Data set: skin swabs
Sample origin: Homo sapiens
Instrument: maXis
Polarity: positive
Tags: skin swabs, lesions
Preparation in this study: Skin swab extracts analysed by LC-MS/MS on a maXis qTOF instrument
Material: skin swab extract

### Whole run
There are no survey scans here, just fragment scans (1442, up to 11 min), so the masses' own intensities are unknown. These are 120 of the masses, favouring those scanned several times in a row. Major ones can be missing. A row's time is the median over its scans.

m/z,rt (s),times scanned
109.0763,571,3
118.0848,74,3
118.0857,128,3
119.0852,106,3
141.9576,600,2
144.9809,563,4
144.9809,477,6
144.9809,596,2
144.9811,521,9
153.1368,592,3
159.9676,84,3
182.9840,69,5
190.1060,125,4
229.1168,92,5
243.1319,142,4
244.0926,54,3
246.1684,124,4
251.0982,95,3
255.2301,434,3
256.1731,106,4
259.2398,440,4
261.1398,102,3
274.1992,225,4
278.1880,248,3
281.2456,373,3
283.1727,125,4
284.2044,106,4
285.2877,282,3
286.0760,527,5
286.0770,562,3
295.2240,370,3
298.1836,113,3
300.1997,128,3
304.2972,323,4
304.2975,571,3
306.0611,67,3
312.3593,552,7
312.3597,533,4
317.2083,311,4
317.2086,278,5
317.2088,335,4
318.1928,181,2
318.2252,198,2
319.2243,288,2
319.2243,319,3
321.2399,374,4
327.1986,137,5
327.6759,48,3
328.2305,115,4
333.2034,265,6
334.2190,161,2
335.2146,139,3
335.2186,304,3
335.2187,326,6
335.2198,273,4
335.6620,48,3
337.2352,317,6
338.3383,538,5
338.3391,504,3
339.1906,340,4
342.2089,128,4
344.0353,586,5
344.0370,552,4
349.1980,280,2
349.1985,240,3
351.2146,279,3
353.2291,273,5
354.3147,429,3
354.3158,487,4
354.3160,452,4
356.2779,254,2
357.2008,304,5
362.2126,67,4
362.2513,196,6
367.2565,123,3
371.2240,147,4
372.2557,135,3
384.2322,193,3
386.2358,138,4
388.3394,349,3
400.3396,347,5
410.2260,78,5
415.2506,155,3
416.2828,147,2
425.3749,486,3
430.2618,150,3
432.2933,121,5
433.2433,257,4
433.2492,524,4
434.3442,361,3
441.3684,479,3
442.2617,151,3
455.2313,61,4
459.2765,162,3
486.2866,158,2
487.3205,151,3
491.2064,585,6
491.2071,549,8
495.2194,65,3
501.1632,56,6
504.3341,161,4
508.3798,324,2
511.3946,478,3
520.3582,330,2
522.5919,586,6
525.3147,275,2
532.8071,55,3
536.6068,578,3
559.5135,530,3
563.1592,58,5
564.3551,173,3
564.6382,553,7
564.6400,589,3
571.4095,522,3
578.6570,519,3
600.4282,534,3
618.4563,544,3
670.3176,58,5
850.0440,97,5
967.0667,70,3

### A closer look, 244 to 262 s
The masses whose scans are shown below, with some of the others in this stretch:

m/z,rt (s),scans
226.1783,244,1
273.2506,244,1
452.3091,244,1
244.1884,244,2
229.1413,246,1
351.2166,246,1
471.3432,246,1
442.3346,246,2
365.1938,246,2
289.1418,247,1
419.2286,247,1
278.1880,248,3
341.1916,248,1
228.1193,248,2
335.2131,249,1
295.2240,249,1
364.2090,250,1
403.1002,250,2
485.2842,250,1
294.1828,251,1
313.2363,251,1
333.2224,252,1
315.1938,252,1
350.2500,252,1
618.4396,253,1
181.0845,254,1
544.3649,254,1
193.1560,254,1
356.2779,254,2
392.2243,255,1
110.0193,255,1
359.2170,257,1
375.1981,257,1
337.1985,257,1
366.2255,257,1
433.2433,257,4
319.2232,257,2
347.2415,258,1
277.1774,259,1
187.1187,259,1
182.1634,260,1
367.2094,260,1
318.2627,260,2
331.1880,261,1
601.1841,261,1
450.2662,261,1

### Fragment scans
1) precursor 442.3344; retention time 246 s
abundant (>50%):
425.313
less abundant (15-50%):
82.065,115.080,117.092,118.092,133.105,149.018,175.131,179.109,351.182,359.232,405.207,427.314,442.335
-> Tentative composition C21H48NO8+. The call may need more than this one scan.

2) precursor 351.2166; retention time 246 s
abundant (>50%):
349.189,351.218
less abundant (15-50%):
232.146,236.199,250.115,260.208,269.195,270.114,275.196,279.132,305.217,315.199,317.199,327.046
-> Tentative composition C20H31O5+. Much of the strong signal is not assigned to this ion.

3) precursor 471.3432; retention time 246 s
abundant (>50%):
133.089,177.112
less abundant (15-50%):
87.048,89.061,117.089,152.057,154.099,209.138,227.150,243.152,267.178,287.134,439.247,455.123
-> Small ions: 89.061 C4H9O2+. Often a marker: 89.061 (polyethylene glycol unit); isomers are possible.

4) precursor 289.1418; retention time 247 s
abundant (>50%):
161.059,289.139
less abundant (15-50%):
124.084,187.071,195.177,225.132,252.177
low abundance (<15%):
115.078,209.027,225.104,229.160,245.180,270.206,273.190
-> Ion formula C17H21O4+; adduct and structure open. A better scan would help confirm this. Much of the strong signal is not assigned to this ion.

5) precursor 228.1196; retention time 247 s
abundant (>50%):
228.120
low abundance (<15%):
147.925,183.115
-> Ion formula C9H19NNaO4+; adduct and structure open. This ion alone may not settle the call.

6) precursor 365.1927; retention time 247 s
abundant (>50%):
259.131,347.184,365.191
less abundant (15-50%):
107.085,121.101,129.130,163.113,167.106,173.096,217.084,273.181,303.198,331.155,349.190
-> Tentative composition C20H29O6+. A better scan would help confirm this.

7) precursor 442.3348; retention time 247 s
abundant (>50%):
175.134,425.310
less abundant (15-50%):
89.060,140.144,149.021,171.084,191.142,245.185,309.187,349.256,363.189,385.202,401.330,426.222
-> Neutral losses: NH3 to 425.310. Small ions: 140.144 C9H18N+, 89.060 C4H9O2+. Often a marker: 89.060 (polyethylene glycol unit); isomers are possible.

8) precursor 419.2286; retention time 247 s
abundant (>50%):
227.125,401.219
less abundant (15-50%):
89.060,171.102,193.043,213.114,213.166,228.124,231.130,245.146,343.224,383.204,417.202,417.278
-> Neutral losses: H2O to 401.219, 2 H2O to 383.204. Small ions: 89.060 C4H9O2+. Often a marker: 89.060 (polyethylene glycol unit); isomers are possible.

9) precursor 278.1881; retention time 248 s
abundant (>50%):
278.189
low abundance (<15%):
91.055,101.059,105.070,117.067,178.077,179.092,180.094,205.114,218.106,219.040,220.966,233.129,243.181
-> Tentative composition C20H24N+.

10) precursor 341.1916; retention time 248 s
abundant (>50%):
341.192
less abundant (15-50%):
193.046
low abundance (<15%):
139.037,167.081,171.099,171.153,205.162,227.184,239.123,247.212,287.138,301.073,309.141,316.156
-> Unknown.

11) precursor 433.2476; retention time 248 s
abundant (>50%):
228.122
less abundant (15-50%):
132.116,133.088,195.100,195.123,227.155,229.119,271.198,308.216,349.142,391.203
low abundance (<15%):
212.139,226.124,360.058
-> Tentative composition C21H37O9+. A better scan would help confirm this. Much of the strong signal is not assigned to this ion.

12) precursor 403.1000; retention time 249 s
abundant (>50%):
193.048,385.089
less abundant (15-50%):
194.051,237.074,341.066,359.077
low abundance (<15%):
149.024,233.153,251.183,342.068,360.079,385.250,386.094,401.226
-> [M+H]+ of C20H18O9; best candidate, uncertain: O=C(O)c1ccc(C(=O)OCCOC(=O)c2ccc(C(=O)OCCO)cc2)cc1. (p = 0.55).
Possible structures for C20H18O9 [M+H]+ (probability):
  O=C(O)c1ccc(C(=O)OCCOC(=O)c2ccc(C(=O)OCCO)cc2)cc1: 0.55
  O=C(O)c1ccc(C(=O)OCCOCCOC(=O)c2ccc(C(=O)O)cc2)cc1: 0.03
  something else: 0.42
Peaks:
  385.089 C20H17O8+
  359.077 C18H15O8+
  341.066 C18H13O7+
  237.074 C12H13O5+
  193.048 C10H9O4+
  149.024 C8H5O3+

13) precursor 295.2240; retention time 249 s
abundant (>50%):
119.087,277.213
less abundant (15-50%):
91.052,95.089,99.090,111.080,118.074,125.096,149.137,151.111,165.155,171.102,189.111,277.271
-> Neutral losses: H2O to 277.213. Ranked ion formulas (unconfirmed): C18H31O3+ 0.61. Under C18H31O3+: fragments: 277.213 C18H29O2+, 171.102 C9H15O3+, 151.111 C10H15O+, 125.096 C8H13O+, 119.087 C9H11+, 111.080 C7H11O+.

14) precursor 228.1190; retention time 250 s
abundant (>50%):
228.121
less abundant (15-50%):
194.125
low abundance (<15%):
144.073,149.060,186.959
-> Ion formula C9H19NNaO4+; adduct and structure open. This ion alone may not settle the call.

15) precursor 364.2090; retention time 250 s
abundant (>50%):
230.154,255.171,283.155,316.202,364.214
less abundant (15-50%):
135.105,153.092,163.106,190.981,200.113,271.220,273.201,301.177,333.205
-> Tentative composition C20H30NO5+. A better scan would help confirm this.

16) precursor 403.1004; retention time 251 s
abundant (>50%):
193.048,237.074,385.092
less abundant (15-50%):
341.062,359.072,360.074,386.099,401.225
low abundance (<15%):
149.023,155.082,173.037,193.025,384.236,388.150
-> [M+H]+ of C20H18O9; best candidate, uncertain: O=C(O)c1ccc(C(=O)OCCOC(=O)c2ccc(C(=O)OCCO)cc2)cc1. (p = 0.51).
Possible structures for C20H18O9 [M+H]+ (probability):
  O=C(O)c1ccc(C(=O)OCCOC(=O)c2ccc(C(=O)OCCO)cc2)cc1: 0.51
  O=C(O)c1ccc(C(=O)OCCOCCOC(=O)c2ccc(C(=O)O)cc2)cc1: 0.03
  something else: 0.46
Peaks:
  385.092 C20H17O8+
  359.072 C18H15O8+
  341.062 C18H13O7+
  237.074 C12H13O5+
  193.048 C10H9O4+
  149.023 C8H5O3+

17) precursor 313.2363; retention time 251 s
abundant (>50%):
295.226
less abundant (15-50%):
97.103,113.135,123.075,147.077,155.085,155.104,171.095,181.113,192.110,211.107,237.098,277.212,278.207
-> Tentative composition C18H33O4+. A better scan would help confirm this. Much of the strong signal is not assigned to this ion.

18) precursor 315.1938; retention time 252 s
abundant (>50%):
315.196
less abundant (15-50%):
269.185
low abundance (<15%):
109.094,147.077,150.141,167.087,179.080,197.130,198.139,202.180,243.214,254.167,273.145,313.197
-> Tentative composition C20H27O3+.

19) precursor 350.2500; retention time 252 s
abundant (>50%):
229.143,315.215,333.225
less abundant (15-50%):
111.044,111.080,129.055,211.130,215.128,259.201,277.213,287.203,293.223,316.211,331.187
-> Neutral losses: NH3 to 333.225, H2O + NH3 to 315.215. Ranked ion formulas (unconfirmed): C17H36NO6+ 0.08.

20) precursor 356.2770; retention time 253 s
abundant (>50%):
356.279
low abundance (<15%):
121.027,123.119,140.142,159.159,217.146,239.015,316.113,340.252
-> Ion formula C20H38NO4+; adduct and structure open. A better scan would help confirm this.

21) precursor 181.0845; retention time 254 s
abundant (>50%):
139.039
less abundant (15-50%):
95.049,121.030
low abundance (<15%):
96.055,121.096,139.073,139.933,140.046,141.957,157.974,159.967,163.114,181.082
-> [M+H]+ of C10H12O3; best candidate, uncertain: Propylparaben, CCCOC(=O)c1ccc(O)cc1. A better scan would help confirm this. (p = 0.51).
Possible structures for C10H12O3 [M+H]+ (probability):
  Propylparaben, CCCOC(=O)c1ccc(O)cc1: 0.51
  Isopropylparaben, CC(C)OC(=O)c1ccc(O)cc1: 0.21
  something else: 0.28
Peaks:
  139.039 C7H7O3+
  95.049 C6H7O+

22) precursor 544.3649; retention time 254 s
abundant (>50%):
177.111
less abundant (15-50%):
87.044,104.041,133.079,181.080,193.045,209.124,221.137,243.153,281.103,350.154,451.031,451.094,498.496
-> Small ions: 87.044 C4H7O2+.

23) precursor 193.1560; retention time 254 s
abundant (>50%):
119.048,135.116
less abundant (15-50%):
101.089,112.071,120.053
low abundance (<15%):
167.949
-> Ion formula C13H21O+; adduct and structure open. A better scan would help confirm this.

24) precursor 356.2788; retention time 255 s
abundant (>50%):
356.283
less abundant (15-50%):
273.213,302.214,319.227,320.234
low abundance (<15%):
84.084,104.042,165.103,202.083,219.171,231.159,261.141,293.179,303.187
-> Tentative composition C20H38NO4+. A better scan would help confirm this. Much of the strong signal is not assigned to this ion.

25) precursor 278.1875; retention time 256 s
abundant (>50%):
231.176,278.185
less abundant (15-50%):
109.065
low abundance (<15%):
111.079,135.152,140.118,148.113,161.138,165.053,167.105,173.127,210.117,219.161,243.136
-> Tentative composition C20H24N+. A better scan would help confirm this.

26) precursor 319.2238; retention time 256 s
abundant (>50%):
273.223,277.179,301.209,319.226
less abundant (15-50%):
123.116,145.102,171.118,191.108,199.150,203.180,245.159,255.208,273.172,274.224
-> Tentative composition C20H31O3+. (p = 0.58).
Peaks:
  319.226 C20H31O3+ precursor
  277.179 C17H25O3+
  273.223 C19H29O+
  255.208 C19H27+
  203.180 C15H23+
  199.150 C15H19+
  191.108 C12H15O2+
  171.118 C13H15+
  145.102 C11H13+
  123.116 C9H15+

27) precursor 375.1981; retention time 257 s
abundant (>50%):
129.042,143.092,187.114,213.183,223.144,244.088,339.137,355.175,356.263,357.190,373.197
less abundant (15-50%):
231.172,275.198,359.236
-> Neutral losses: H2O to 357.190.

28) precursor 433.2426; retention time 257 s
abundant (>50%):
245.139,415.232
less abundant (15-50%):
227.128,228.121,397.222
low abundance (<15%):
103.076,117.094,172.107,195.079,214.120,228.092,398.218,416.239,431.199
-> Tentative composition C21H37O9+.
Peaks:
  415.232 C21H35O8+
  397.222 C21H33O7+
  245.139 C12H21O5+
  227.128 C12H19O4+
  195.079 C14H11O+
  103.076 C5H11O2+

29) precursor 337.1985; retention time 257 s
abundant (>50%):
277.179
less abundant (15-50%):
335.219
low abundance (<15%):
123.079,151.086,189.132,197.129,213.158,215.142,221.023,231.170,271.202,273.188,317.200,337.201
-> Tentative composition C19H29O5+. The call may need more than this one scan. (p = 0.51).
Peaks:
  337.201 C19H29O5+ precursor
  277.179 C17H25O3+
  215.142 C15H19O+
  123.079 C8H11O+

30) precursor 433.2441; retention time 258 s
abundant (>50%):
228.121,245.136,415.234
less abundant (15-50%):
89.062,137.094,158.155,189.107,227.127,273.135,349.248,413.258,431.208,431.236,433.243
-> Ion formula C21H37O9+; adduct and structure open. A better scan would help confirm this. Much of the strong signal is not assigned to this ion.

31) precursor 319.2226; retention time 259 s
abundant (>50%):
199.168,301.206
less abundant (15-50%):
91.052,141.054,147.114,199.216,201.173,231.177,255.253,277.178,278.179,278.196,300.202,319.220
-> Tentative composition C20H31O3+. A better scan would help confirm this.

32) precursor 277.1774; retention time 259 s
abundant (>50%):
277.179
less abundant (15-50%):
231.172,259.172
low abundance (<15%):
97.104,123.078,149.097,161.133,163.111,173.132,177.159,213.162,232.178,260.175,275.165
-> Tentative composition C17H25O3+. (p = 0.60).
Possible structures for C17H24O3 [M+H]+ (probability):
  13-Keto-8(14)-Podocarpen-18-oic acid, CC1(C(=O)O)CCCC2(C)C3CCC(=O)C=C3CCC12: 0.20
  something else: 0.80
Peaks:
  277.179 C17H25O3+ precursor
  259.172 C17H23O2+
  231.172 C16H23O+
  213.162 C16H21+
  173.132 C13H17+
  163.111 C11H15O+
  161.133 C12H17+
  149.097 C10H13O+

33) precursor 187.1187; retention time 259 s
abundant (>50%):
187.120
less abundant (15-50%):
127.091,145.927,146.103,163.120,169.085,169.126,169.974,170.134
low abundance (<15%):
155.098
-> Ion formula C10H16N2Na+; adduct and structure open. This ion alone may not settle the call.

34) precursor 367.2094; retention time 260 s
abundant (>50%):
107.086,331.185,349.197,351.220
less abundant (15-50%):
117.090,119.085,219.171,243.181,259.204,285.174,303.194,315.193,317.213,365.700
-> Ion formula C20H31O6+; adduct and structure open. A better scan would help confirm this.

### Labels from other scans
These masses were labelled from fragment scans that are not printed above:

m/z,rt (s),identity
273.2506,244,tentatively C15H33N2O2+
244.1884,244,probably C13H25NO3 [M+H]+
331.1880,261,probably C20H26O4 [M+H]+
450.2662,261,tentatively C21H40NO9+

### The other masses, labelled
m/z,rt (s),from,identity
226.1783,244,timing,probably [M+H-H2O]+ of the molecule that gives 244.1884 (C13H25NO3)
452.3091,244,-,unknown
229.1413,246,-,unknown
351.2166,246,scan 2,tentatively C20H31O5+ (the spectrum may be mixed)
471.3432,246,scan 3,unknown
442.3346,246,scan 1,tentatively C21H48NO8+
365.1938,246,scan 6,tentatively C20H29O6+
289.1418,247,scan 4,probably C17H21O4+ (the spectrum may be mixed)
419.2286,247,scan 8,unknown
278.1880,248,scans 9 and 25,tentatively C20H24N+
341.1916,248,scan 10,unknown
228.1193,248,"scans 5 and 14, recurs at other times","probably C9H19NNaO4+ (perhaps background, or a peak's tail)"
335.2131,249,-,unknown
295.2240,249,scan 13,unknown
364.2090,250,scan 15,tentatively C20H30NO5+
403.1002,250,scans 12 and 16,"tentatively O=C(O)c1ccc(C(=O)OCCOC(=O)c2ccc(C(=O)OCCO)cc2)cc1, C20H18O9 [M+H]+, usually a lab contaminant"
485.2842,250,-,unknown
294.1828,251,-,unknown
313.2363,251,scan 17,tentatively C18H33O4+ (the spectrum may be mixed)
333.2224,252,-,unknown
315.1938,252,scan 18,tentatively C20H27O3+
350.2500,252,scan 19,unknown
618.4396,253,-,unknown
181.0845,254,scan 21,"tentatively Propylparaben, C10H12O3 [M+H]+"
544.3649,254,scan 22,unknown
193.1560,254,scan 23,probably C13H21O+
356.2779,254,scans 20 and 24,probably C20H38NO4+
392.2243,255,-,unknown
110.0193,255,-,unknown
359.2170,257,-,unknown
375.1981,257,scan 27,unknown
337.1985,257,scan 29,tentatively C19H29O5+
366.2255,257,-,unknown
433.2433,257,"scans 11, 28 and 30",tentatively C21H37O9+ (the spectrum may be mixed)
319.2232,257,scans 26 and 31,tentatively C20H31O3+
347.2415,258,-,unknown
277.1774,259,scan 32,tentatively C17H25O3+
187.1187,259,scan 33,probably C10H16N2Na+
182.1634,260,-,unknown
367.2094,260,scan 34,probably C20H31O6+
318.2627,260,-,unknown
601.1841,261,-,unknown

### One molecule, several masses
- At 244 s, 2 masses probably come from one molecule, C13H25NO3: 244.1884 [M+H]+ and 226.1783 [M+H-H2O]+.